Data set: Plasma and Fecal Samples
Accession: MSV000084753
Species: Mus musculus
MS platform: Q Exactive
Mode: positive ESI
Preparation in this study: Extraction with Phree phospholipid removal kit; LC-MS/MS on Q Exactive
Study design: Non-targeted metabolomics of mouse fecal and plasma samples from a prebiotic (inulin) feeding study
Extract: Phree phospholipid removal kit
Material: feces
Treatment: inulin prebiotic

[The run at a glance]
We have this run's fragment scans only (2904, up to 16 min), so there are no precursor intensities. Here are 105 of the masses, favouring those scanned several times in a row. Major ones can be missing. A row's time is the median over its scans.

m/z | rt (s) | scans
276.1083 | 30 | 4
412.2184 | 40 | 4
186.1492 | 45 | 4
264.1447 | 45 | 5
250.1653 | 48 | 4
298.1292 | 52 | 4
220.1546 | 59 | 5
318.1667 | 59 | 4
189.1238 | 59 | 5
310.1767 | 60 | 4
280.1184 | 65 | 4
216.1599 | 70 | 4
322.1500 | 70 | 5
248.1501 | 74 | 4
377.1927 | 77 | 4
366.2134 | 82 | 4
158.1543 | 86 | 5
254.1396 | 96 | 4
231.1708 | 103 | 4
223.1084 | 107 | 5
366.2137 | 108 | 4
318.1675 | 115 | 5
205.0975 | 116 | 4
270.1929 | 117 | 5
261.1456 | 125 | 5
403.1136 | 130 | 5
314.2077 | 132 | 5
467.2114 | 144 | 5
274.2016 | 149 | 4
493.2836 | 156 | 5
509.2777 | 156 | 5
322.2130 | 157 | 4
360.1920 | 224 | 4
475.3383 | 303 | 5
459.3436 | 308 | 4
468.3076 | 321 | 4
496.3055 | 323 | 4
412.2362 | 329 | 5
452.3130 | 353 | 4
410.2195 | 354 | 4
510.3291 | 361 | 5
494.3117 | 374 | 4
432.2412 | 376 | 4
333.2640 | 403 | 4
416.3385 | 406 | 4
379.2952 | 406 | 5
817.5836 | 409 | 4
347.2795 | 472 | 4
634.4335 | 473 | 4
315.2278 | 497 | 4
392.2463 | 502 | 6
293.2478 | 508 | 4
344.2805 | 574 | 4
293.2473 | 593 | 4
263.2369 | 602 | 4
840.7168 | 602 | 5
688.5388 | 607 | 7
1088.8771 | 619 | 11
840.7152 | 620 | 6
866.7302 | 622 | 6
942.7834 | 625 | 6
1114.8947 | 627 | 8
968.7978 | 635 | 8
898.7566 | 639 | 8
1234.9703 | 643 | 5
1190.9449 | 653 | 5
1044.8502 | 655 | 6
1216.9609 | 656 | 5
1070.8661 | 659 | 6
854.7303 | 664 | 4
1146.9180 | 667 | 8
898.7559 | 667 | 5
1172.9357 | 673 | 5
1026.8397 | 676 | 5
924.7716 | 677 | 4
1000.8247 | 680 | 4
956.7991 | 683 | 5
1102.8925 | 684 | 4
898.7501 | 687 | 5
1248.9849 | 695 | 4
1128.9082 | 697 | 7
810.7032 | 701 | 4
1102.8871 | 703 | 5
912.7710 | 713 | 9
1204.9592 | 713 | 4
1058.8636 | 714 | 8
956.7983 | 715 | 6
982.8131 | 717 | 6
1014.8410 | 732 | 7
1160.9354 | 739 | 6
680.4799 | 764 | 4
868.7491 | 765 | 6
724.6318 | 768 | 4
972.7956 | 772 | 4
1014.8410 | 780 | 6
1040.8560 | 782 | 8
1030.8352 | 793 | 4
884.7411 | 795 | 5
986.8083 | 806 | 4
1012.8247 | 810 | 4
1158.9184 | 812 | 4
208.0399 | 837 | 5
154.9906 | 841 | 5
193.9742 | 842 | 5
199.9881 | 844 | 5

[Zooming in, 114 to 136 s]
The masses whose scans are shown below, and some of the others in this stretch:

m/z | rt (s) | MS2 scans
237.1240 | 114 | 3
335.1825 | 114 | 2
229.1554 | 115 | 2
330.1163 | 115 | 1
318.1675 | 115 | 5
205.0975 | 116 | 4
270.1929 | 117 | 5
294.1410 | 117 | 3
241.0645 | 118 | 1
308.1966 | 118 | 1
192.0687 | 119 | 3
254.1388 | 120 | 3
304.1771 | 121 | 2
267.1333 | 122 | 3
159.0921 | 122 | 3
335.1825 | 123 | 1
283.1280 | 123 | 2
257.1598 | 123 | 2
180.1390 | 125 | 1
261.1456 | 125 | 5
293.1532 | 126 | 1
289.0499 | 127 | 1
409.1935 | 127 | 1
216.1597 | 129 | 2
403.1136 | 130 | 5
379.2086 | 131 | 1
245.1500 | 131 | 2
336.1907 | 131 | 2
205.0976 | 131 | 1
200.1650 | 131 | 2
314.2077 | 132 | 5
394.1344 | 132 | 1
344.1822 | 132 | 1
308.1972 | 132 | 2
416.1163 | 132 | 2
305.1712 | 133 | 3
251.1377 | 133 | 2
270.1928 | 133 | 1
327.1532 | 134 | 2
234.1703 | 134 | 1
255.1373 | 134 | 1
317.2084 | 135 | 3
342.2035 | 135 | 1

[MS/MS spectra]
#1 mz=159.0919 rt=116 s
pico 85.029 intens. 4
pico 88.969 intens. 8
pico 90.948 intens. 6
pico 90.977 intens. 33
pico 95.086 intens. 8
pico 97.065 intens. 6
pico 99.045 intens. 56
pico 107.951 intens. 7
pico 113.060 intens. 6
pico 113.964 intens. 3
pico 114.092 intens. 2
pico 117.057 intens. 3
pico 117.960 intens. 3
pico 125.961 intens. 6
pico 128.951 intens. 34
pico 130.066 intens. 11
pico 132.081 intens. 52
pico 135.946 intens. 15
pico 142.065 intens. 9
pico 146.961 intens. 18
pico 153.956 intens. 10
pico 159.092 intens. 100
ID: Ion formula C10H11N2+; adduct and structure open.

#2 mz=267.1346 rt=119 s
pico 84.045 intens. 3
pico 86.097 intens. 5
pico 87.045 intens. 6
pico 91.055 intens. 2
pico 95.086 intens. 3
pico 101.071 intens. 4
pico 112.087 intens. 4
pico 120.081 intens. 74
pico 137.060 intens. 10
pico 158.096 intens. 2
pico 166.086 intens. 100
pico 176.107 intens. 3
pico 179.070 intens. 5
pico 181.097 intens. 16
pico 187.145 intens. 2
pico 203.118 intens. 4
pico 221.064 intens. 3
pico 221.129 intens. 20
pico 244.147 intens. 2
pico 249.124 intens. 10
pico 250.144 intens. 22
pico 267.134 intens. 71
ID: [M+H]+ of C13H18N2O4; probably H-Thr-Phe-OH, CC(O)C(N)C(=O)NC(Cc1ccccc1)C(=O)O or a near isomer. Class: Carboxylic acids and derivatives.
Peak formulas, by exact mass:
- 267.134 C13H19N2O4+ precursor
- 249.124 C13H17N2O3+ (loss of H2O)
- 221.129 C12H17N2O2+ (loss of CH2O2)
- 181.097 C9H13N2O2+ (loss of C4H6O2)
- 179.070 C10H11O3+ (loss of C3H8N2O)
- 166.086 C9H12NO2+ (loss of C4H7NO2)
- 137.060 C8H9O2+ (loss of C5H10N2O2)
- 120.081 C8H10N+ (loss of C5H9NO4)
- 87.045 C4H7O2+ (loss of C9H12N2O2)
- 86.097 C5H12N+ (loss of C8H7NO4)

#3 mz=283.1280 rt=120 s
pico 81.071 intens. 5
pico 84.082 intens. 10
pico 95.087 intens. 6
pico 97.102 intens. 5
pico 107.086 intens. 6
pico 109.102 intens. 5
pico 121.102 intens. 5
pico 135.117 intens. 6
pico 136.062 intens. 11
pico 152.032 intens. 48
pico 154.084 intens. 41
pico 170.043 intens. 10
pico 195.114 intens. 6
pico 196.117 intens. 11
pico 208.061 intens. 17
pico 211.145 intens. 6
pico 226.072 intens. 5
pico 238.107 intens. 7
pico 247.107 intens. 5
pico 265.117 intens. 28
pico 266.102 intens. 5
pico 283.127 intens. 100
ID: Best ion formula, uncertain: C11H20N2NaO5+. This scan alone may not settle the call.
Peak formulas, by exact mass:
- 283.127 C11H20N2NaO5+ precursor
- 266.102 C11H17NNaO5+ (loss of NH3)
- 265.117 C11H18N2NaO4+ (loss of H2O)
- 238.107 C10H17NNaO4+ (loss of CH3NO)
- 195.114 C10H15N2O2+
- 170.043 C5H9NNaO4+ (loss of C6H11NO)
- 154.084 C6H13NNaO2+ (loss of C5H7NO3)
- 152.032 C5H7NNaO3+ (loss of C6H13NO2)
- 135.117 C10H15+ (loss of CH5N2NaO5)
- 121.102 C9H13+ (loss of C2H7N2NaO5)
- 109.102 C8H13+ (loss of C3H7N2NaO5)
- 107.086 C8H11+ (loss of C3H9N2NaO5)
- 97.102 C7H13+ (loss of C4H7N2NaO5)
- 95.087 C7H11+ (loss of C4H9N2NaO5)
- 84.082 C5H10N+ (loss of C6H10NNaO5)
- 81.071 C6H9+

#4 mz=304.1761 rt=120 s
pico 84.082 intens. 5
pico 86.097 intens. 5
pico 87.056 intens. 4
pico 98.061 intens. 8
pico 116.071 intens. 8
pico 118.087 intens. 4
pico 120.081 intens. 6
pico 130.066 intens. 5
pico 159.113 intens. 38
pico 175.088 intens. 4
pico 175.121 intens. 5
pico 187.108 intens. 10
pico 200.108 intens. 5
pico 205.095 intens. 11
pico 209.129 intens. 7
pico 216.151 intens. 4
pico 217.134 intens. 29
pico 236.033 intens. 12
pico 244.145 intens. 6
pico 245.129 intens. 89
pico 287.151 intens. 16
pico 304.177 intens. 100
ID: Tentatively N=C(N)NCCCC1NC(=O)C(Cc2ccccc2)NC1=O or a related isomer (C15H21N5O2, [M+H]+). This scan alone may not settle the call.
Peak formulas, by exact mass:
- 304.177 C15H22N5O2+ precursor
- 287.151 C15H19N4O2+ (loss of NH3)
- 245.129 C14H17N2O2+ (loss of CH5N3)
- 244.145 C14H18N3O+ (loss of CH4N2O)
- 217.134 C13H17N2O+ (loss of C2H5N3O)
- 216.151 C13H18N3+ (loss of C2H4N2O2)
- 209.129 C11H17N2O2+ (loss of C4H5N3)
- 205.095 C9H11N5O+•
- 200.108 C13H14NO+ (loss of C2H8N4O)
- 175.088 C10H11N2O+ (loss of C5H11N3O)
- 159.113 C7H15N2O2+ (loss of C8H7N3)
- 130.066 C9H8N+ (loss of C6H14N4O2)
- 120.081 C8H10N+ (loss of C7H12N4O2)
- 118.087 C5H12NO2+ (loss of C10H10N4)
- 116.071 C5H10NO2+ (loss of C10H12N4)
- 98.061 C5H8NO+
- 87.056 C3H7N2O+
- 86.097 C5H12N+
- 84.082 C5H10N+

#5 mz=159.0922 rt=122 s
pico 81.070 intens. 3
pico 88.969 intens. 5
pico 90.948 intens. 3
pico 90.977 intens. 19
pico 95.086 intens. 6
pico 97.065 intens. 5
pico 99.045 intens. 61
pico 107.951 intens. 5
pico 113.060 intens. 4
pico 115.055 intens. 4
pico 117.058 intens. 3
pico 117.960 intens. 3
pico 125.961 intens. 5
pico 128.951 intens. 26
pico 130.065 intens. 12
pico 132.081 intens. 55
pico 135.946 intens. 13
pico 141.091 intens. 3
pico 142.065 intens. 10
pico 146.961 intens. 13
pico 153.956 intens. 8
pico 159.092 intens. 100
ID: Ion formula C10H11N2+; adduct and structure open.

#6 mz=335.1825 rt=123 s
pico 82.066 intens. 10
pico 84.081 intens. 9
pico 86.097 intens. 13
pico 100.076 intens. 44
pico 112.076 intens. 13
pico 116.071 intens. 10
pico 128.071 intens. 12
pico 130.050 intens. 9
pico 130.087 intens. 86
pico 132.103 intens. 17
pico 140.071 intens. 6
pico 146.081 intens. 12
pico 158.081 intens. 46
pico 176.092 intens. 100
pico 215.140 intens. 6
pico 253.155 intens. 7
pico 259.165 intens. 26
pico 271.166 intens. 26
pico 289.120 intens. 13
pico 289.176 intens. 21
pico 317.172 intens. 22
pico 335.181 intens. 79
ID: C14H27N2O7+; most likely C14H26N2O7 as [M+H]+. No structure assigned. Class: Carboxylic acids and derivatives.
Peak formulas, by exact mass:
- 335.181 C14H27N2O7+ precursor
- 317.172 C14H25N2O6+ (loss of H2O)
- 289.176 C13H25N2O5+ (loss of CH2O2)
- 271.166 C13H23N2O4+ (loss of CH2O2 + H2O)
- 259.165 C12H23N2O4+ (loss of C2H4O3)
- 253.155 C13H21N2O3+
- 215.140 C10H19N2O3+ (loss of C4H8O4)
- 176.092 C7H14NO4+ (loss of C7H13NO3)
- 158.081 C7H12NO3+ (loss of C7H15NO4)
- 146.081 C6H12NO3+ (loss of C8H15NO4)
- 140.071 C7H10NO2+ (loss of C7H17NO5)
- 132.103 C6H14NO2+
- 130.087 C6H12NO2+
- 130.050 C5H8NO3+
- 128.071 C6H10NO2+
- 116.071 C5H10NO2+
- 112.076 C6H10NO+
- 100.076 C5H10NO+
- 86.097 C5H12N+
- 84.081 C5H10N+
- 82.066 C5H8N+

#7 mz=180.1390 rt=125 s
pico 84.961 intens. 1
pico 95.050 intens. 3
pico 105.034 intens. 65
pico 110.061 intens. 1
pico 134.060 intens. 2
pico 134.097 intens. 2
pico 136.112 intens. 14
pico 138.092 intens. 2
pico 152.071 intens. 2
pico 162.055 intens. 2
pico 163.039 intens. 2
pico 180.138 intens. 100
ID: Best ion formula, uncertain: C11H18NO+.

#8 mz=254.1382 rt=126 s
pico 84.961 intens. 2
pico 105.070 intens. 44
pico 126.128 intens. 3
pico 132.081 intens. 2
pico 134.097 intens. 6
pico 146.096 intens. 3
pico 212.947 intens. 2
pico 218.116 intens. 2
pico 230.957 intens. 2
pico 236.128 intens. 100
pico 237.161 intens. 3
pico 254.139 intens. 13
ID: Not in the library, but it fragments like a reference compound (OCC(O)CNCC(O)c1ccccc1) offset by +42.0106 = +C2H2O. 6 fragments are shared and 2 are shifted. So [M+H]+ of C13H19NO4. The link is tentative.
Peak formulas, by exact mass:
- 254.139 C13H20NO4+ precursor
- 236.128 C13H18NO3+ (loss of H2O)
- 146.096 C10H12N+ (loss of C3H8O4)
- 134.097 C9H12N+ (loss of C4H8O4)
- 132.081 C9H10N+ (loss of C4H10O4)
- 105.070 C8H9+ (loss of C5H11NO4)

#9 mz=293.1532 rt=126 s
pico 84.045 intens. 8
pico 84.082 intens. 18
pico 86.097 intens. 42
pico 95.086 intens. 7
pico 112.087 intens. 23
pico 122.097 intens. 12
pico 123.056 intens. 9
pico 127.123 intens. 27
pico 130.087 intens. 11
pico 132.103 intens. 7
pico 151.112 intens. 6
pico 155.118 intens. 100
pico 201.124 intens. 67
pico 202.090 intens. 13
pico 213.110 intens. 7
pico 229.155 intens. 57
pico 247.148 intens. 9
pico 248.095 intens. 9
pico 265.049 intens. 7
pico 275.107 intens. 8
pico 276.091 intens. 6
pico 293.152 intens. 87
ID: Best ion formula, uncertain: C12H25N2O4S+.
Peak formulas, by exact mass:
- 293.152 C12H25N2O4S+ precursor
- 248.095 C10H18NO4S+ (loss of C2H7N)
- 247.148 C11H23N2O2S+ (loss of CH2O2)
- 229.155 C11H21N2O3+ (loss of CH4OS)
- 202.090 C9H16NO2S+ (loss of C3H9NO2)
- 201.124 C9H17N2O3+ (loss of C3H8OS)
- 155.118 C8H15N2O+ (loss of C4H10O3S)
- 151.112 C10H15O+
- 132.103 C6H14NO2+ (loss of C6H11NO2S)
- 130.087 C6H12NO2+ (loss of C6H13NO2S)
- 127.123 C7H15N2+ (loss of C5H10O4S)
- 123.056 C6H7N2O+
- 122.097 C8H12N+
- 95.086 C7H11+ (loss of C5H14N2O4S)
- 86.097 C5H12N+
- 84.082 C5H10N+
- 84.045 C4H6NO+

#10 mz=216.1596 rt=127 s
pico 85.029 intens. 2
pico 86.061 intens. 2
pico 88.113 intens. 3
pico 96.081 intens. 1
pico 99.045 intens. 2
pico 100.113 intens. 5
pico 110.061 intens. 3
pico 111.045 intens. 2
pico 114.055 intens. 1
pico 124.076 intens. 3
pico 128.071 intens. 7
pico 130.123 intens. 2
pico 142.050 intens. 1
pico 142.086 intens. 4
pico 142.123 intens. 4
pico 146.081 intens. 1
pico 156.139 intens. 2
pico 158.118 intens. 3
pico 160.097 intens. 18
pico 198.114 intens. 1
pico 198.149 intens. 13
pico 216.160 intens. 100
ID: C11H22NO3+; most likely C11H21NO3 as [M+H]+. No structure assigned.
Peak formulas, by exact mass:
- 216.160 C11H22NO3+ precursor
- 198.149 C11H20NO2+ (loss of H2O)
- 160.097 C7H14NO3+ (loss of C4H8)
- 158.118 C8H16NO2+ (loss of C3H6O)
- 156.139 C9H18NO+ (loss of C2H4O2)
- 146.081 C6H12NO3+ (loss of C5H10)
- 142.123 C8H16NO+ (loss of C3H6O2)
- 142.086 C7H12NO2+ (loss of C4H10O)
- 130.123 C7H16NO+ (loss of C4H6O2)
- 128.071 C6H10NO2+ (loss of C5H12O)
- 114.055 C5H8NO2+ (loss of C6H14O)
- 111.045 C6H7O2+
- 110.061 C6H8NO+
- 100.113 C6H14N+ (loss of C5H8O3)
- 99.045 C5H7O2+ (loss of C6H15NO)
- 96.081 C6H10N+ (loss of C5H12O3)
- 88.113 C5H14N+ (loss of C6H8O3)
- 86.061 C4H8NO+ (loss of C7H14O2)
- 85.029 C4H5O2+ (loss of C7H17NO)

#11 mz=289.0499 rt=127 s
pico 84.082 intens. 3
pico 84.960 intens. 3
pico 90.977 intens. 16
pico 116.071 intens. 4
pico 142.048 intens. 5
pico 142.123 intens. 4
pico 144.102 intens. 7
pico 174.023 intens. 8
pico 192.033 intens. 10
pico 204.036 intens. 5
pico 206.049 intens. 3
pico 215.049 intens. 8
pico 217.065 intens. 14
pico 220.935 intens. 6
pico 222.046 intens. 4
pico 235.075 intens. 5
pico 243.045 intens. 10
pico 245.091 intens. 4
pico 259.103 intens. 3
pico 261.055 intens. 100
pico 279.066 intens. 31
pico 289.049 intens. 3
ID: Mass differences fit CO to 261.055, CH2O2 to 243.045.

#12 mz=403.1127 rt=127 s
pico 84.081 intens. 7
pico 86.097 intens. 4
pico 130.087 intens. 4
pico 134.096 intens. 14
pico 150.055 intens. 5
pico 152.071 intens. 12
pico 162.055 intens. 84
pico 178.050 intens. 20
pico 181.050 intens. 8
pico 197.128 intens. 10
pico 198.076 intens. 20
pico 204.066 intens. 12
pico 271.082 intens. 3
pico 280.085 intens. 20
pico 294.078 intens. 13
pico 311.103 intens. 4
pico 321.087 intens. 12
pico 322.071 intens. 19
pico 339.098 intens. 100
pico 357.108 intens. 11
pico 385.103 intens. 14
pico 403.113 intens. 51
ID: C19H19N2O8+; most likely C19H18N2O8 as [M+H]+. No structure assigned. Class: Carboxylic acids and derivatives.
Peak formulas, by exact mass:
- 403.113 C19H19N2O8+ precursor
- 385.103 C19H17N2O7+ (loss of H2O)
- 357.108 C18H17N2O6+ (loss of CH2O2)
- 339.098 C18H15N2O5+ (loss of CH2O2 + H2O)
- 322.071 C18H12NO5+
- 321.087 C18H13N2O4+
- 311.103 C17H15N2O4+ (loss of C2H4O4)
- 294.078 C17H12NO4+ (loss of C2H7NO4)
- 280.085 C16H12N2O3+•
- 204.066 C11H10NO3+ (loss of C8H9NO5)
- 198.076 C9H12NO4+
- 181.050 C9H9O4+
- 178.050 C9H8NO3+
- 162.055 C9H8NO2+
- 152.071 C8H10NO2+
- 150.055 C8H8NO2+
- 134.096 C9H12N+
- 84.081 C5H10N+

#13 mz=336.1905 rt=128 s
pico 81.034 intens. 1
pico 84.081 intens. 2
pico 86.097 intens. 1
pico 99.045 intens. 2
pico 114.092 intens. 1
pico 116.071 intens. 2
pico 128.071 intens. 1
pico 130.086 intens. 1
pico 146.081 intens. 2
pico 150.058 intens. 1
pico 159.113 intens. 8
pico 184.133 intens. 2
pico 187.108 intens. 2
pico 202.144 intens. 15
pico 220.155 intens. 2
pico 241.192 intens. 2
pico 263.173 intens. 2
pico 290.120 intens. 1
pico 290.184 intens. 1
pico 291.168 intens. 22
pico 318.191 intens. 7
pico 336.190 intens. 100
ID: C15H27N3NaO4+; most likely C15H27N3O4 as [M+Na]+. No structure assigned. Another ion of the same compound would help confirm this.
Peak formulas, by exact mass:
- 336.190 C15H27N3NaO4+ precursor
- 291.168 C14H24N2NaO3+ (loss of CH3NO)
- 290.184 C14H25N3NaO2+ (loss of CH2O2)
- 263.173 C13H24N2NaO2+ (loss of C2H3NO2)
- 241.192 C13H25N2O2+ (loss of C2H2NNaO2)
- 220.155 C10H22NO4+ (loss of C5H5N2Na)
- 202.144 C10H20NO3+ (loss of C5H7N2NaO)
- 187.108 C8H15N2O3+ (loss of C7H12NNaO)
- 184.133 C10H18NO2+ (loss of C5H9N2NaO2)
- 159.113 C7H15N2O2+ (loss of C8H12NNaO2)
- 146.081 C6H12NO3+ (loss of C9H15N2NaO)
- 130.086 C6H12NO2+
- 128.071 C6H10NO2+
- 116.071 C5H10NO2+
- 114.092 C6H12NO+
- 99.045 C5H7O2+
- 86.097 C5H12N+
- 84.081 C5H10N+

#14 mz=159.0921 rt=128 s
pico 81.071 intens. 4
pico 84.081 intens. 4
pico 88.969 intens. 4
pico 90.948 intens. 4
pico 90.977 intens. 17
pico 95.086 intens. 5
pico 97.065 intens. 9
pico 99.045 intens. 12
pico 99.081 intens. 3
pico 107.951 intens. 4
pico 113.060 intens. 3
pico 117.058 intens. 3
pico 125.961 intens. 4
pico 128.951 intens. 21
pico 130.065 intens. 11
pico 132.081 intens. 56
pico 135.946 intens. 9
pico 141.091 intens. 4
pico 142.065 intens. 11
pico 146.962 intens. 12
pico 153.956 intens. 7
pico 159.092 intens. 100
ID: Ion formula C10H11N2+; adduct and structure open.

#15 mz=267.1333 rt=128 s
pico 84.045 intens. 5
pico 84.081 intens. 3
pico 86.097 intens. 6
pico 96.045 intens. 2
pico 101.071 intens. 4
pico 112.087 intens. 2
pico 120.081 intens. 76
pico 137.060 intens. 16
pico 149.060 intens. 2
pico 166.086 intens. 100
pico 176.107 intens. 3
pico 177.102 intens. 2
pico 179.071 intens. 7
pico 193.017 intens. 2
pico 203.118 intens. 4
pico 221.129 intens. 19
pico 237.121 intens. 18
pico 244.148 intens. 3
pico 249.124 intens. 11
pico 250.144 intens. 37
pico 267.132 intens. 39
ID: [M+H]+ of C13H18N2O4; probably H-Thr-Phe-OH, CC(O)C(N)C(=O)NC(Cc1ccccc1)C(=O)O or a near isomer. Class: Carboxylic acids and derivatives.
Peak formulas, by exact mass:
- 267.132 C13H19N2O4+ precursor
- 249.124 C13H17N2O3+ (loss of H2O)
- 221.129 C12H17N2O2+ (loss of CH2O2)
- 203.118 C12H15N2O+ (loss of CH2O2 + H2O)
- 179.071 C10H11O3+ (loss of C3H8N2O)
- 166.086 C9H12NO2+ (loss of C4H7NO2)
- 137.060 C8H9O2+ (loss of C5H10N2O2)
- 120.081 C8H10N+ (loss of C5H9NO4)
- 86.097 C5H12N+ (loss of C8H7NO4)
- 84.045 C4H6NO+ (loss of C9H13NO3)

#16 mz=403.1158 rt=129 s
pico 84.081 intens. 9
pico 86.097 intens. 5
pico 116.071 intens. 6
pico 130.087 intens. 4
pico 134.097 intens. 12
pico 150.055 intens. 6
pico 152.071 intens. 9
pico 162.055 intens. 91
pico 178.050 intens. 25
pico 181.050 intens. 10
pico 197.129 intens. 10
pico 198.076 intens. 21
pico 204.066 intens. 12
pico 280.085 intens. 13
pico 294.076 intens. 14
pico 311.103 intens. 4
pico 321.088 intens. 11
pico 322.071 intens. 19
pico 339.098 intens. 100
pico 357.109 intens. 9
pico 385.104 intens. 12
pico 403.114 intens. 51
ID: C19H19N2O8+; most likely C19H18N2O8 as [M+H]+. No structure assigned. Class: Carboxylic acids and derivatives.
Peak formulas, by exact mass:
- 403.114 C19H19N2O8+ precursor
- 385.104 C19H17N2O7+ (loss of H2O)
- 357.109 C18H17N2O6+ (loss of CH2O2)
- 339.098 C18H15N2O5+ (loss of CH2O2 + H2O)
- 322.071 C18H12NO5+
- 321.088 C18H13N2O4+
- 311.103 C17H15N2O4+ (loss of C2H4O4)
- 294.076 C17H12NO4+ (loss of C2H7NO4)
- 280.085 C16H12N2O3+•
- 204.066 C11H10NO3+ (loss of C8H9NO5)
- 198.076 C9H12NO4+
- 181.050 C9H9O4+
- 178.050 C9H8NO3+
- 162.055 C9H8NO2+
- 152.071 C8H10NO2+
- 150.055 C8H8NO2+
- 134.097 C9H12N+
- 116.071 C5H10NO2+
- 86.097 C5H12N+
- 84.081 C5H10N+

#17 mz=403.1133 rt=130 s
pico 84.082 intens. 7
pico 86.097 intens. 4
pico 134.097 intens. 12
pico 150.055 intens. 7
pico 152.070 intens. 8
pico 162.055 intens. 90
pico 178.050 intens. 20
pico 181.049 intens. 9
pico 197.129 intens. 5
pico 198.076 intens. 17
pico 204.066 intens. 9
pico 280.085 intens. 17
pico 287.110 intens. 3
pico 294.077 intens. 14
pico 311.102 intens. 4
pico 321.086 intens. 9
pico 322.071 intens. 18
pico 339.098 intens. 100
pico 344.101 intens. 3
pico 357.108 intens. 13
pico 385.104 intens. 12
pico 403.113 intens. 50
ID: C19H19N2O8+; most likely C19H18N2O8 as [M+H]+. No structure assigned. Class: Carboxylic acids and derivatives.
Peak formulas, by exact mass:
- 403.113 C19H19N2O8+ precursor
- 385.104 C19H17N2O7+ (loss of H2O)
- 357.108 C18H17N2O6+ (loss of CH2O2)
- 339.098 C18H15N2O5+ (loss of CH2O2 + H2O)
- 322.071 C18H12NO5+
- 321.086 C18H13N2O4+
- 311.102 C17H15N2O4+ (loss of C2H4O4)
- 294.077 C17H12NO4+ (loss of C2H7NO4)
- 280.085 C16H12N2O3+•
- 204.066 C11H10NO3+ (loss of C8H9NO5)
- 198.076 C9H12NO4+
- 181.049 C9H9O4+
- 178.050 C9H8NO3+
- 162.055 C9H8NO2+
- 152.070 C8H10NO2+
- 150.055 C8H8NO2+
- 134.097 C9H12N+
- 86.097 C5H12N+
- 84.082 C5H10N+

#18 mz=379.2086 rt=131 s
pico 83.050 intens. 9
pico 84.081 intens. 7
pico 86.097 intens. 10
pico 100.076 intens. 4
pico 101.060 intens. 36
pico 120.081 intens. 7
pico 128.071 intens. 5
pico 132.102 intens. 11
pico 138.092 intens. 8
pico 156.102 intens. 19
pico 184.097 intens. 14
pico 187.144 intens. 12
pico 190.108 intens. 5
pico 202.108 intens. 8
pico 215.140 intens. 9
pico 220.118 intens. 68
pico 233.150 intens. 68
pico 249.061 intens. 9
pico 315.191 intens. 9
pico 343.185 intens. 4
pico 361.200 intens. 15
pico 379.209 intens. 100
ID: C16H31N2O8+; most likely C16H30N2O8 as [M+H]+. No structure assigned. Class: Carboxylic acids and derivatives.
Peak formulas, by exact mass:
- 379.209 C16H31N2O8+ precursor
- 315.191 C15H27N2O5+ (loss of CH2O2 + H2O)
- 249.061 C9H13O8+ (loss of C7H18N2)
- 233.150 C10H21N2O4+ (loss of C6H10O4)
- 220.118 C9H18NO5+ (loss of C7H13NO3)
- 215.140 C10H19N2O3+ (loss of C6H12O5)
- 202.108 C9H16NO4+ (loss of C7H15NO4)
- 190.108 C8H16NO4+ (loss of C8H15NO4)
- 187.144 C9H19N2O2+ (loss of C7H12O6)
- 184.097 C9H14NO3+ (loss of C7H17NO5)
- 156.102 C8H14NO2+
- 138.092 C8H12NO+
- 132.102 C6H14NO2+
- 128.071 C6H10NO2+
- 120.081 C8H10N+
- 101.060 C5H9O2+
- 100.076 C5H10NO+
- 86.097 C5H12N+
- 84.081 C5H10N+
- 83.050 C5H7O+

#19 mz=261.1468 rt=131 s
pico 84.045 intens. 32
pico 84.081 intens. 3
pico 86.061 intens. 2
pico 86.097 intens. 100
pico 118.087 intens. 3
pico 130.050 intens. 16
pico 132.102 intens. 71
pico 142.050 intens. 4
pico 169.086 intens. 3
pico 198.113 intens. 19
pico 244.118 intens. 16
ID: Tentatively gamma-Glutamylleucine, CC(C)CC(NC(=O)CCC(N)C(=O)O)C(=O)O or a related isomer (C11H20N2O5, [M+H]+).
Ranked candidates for C11H20N2O5 [M+H]+:
- gamma-Glutamylleucine, CC(C)CC(NC(=O)CCC(N)C(=O)O)C(=O)O (38%)
- gamma-Glu-Ile, CCC(C)C(NC(=O)CCC(N)C(=O)O)C(=O)O (11%)
- 2-[[(4S)-4-amino-4-carboxybutanoyl]amino]hexanoic acid, CCCCC(NC(=O)CCC(N)C(=O)O)C(=O)O (3%)
- none of these (48%)
Peak formulas, by exact mass:
- 244.118 C11H18NO5+ (loss of NH3)
- 198.113 C10H16NO3+ (loss of CH5NO2)
- 132.102 C6H14NO2+ (loss of C5H7NO3)
- 130.050 C5H8NO3+ (loss of C6H13NO2)
- 86.097 C5H12N+ (loss of C6H9NO5)
- 84.045 C4H6NO+ (loss of C7H15NO4)

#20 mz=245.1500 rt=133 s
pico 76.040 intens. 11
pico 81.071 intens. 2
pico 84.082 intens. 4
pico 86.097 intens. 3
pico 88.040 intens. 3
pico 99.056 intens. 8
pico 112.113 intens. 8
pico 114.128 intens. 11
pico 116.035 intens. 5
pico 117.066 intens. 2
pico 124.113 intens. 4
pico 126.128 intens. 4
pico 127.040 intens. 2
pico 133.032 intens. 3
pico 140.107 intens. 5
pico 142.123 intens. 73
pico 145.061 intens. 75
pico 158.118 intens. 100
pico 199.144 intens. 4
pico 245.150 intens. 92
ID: C11H21N2O4+; most likely C11H20N2O4 as [M+H]+. No structure assigned. Class: Carboxylic acids and derivatives.
Peak formulas, by exact mass:
- 245.150 C11H21N2O4+ precursor
- 199.144 C10H19N2O2+ (loss of CH2O2)
- 158.118 C8H16NO2+ (loss of C3H5NO2)
- 145.061 C5H9N2O3+ (loss of C6H12O)
- 142.123 C8H16NO+ (loss of C3H5NO3)
- 140.107 C8H14NO+ (loss of C3H7NO3)
- 124.113 C8H14N+ (loss of C3H7NO4)
- 116.035 C4H6NO3+ (loss of C7H15NO)
- 114.128 C7H16N+ (loss of C4H5NO4)
- 112.113 C7H14N+ (loss of C4H7NO4)
- 99.056 C4H7N2O+ (loss of C7H14O3)
- 76.040 C2H6NO2+ (loss of C9H15NO2)

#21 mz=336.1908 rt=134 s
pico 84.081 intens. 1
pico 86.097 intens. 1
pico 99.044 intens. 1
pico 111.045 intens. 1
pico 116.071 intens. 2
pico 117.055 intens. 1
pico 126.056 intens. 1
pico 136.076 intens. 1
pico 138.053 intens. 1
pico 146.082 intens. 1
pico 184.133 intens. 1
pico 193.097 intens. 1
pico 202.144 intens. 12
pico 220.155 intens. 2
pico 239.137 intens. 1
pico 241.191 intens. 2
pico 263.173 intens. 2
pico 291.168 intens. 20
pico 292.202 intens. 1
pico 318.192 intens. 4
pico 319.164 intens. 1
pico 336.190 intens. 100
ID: C15H27N3NaO4+; most likely C15H27N3O4 as [M+Na]+. No structure assigned. Another ion of the same compound would help confirm this.
Peak formulas, by exact mass:
- 336.190 C15H27N3NaO4+ precursor
- 291.168 C14H24N2NaO3+ (loss of CH3NO)
- 263.173 C13H24N2NaO2+ (loss of C2H3NO2)
- 241.191 C13H25N2O2+ (loss of C2H2NNaO2)
- 239.137 C10H20N2NaO3+ (loss of C5H7NO)
- 220.155 C10H22NO4+ (loss of C5H5N2Na)
- 202.144 C10H20NO3+ (loss of C5H7N2NaO)
- 184.133 C10H18NO2+ (loss of C5H9N2NaO2)
- 136.076 C8H10NO+
- 116.071 C5H10NO2+
- 99.044 C5H7O2+
- 86.097 C5H12N+
- 84.081 C5H10N+

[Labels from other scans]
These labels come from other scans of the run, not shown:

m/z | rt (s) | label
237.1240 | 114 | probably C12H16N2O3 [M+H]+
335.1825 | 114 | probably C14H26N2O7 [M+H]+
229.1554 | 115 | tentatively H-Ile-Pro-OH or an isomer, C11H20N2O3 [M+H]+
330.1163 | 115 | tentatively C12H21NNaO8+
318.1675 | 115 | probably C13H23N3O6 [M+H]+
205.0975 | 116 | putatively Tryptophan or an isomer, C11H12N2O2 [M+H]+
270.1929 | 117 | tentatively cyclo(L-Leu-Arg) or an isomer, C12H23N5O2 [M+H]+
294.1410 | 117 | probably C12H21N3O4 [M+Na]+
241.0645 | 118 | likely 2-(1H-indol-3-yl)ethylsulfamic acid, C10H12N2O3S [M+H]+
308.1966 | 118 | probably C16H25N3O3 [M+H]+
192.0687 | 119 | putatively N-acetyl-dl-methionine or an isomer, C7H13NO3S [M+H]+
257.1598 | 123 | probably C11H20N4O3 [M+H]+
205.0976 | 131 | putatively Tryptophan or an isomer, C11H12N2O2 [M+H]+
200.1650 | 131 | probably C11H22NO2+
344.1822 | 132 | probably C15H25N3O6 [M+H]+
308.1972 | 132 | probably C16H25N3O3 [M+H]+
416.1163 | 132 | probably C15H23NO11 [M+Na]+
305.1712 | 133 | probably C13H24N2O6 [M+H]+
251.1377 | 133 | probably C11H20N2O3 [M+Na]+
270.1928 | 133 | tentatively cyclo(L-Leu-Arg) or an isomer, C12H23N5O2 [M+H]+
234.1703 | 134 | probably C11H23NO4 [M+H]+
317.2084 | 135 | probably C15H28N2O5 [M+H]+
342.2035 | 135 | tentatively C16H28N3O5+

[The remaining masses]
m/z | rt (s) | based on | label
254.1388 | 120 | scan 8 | probably C13H19NO4 [M+H]+
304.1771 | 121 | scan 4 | tentatively N=C(N)NCCCC1NC(=O)C(Cc2ccccc2)NC1=O or an isomer, C15H21N5O2 [M+H]+
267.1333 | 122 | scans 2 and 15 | likely H-Thr-Phe-OH or an isomer, C13H18N2O4 [M+H]+
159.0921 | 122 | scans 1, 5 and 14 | probably C10H11N2+
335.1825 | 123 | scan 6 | probably C14H26N2O7 [M+H]+
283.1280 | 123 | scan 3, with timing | probably [M+Na]+ of the molecule that gives 261.1456 (tentatively gamma-Glutamylleucine or an isomer)
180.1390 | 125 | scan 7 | tentatively C11H18NO+
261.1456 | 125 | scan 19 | tentatively gamma-Glutamylleucine or an isomer, C11H20N2O5 [M+H]+
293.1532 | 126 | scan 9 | tentatively C12H25N2O4S+
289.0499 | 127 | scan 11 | unknown
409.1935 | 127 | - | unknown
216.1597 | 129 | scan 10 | probably C11H21NO3 [M+H]+
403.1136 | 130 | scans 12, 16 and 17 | probably C19H18N2O8 [M+H]+
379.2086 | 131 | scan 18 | probably C16H30N2O8 [M+H]+
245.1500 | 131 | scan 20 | probably C11H20N2O4 [M+H]+
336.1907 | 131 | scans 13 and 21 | probably C15H27N3O4 [M+Na]+
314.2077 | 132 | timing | probably [M+H]+ of the molecule that gives 336.1907 (C15H27N3O4)
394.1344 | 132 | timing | probably [M+H]+ of the molecule that gives 416.1163 (C15H23NO11)
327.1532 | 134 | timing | probably [M+Na]+ of the molecule that gives 305.1712 (C13H24N2O6)
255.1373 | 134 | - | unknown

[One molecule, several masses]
- At 125 s, 2 masses probably come from one molecule, tentatively gamma-Glutamylleucine or an isomer (C11H20N2O5): 261.1456 [M+H]+ and 283.1280 [M+Na]+.
- At 131 s, 2 masses probably come from one molecule, C15H27N3O4: 336.1907 [M+Na]+ and 314.2077 [M+H]+.
- At 132 s, 2 masses probably come from one molecule, C15H23NO11: 416.1163 [M+Na]+ and 394.1344 [M+H]+.
- At 133 s, 2 masses probably come from one molecule, C13H24N2O6: 305.1712 [M+H]+ and 327.1532 [M+Na]+.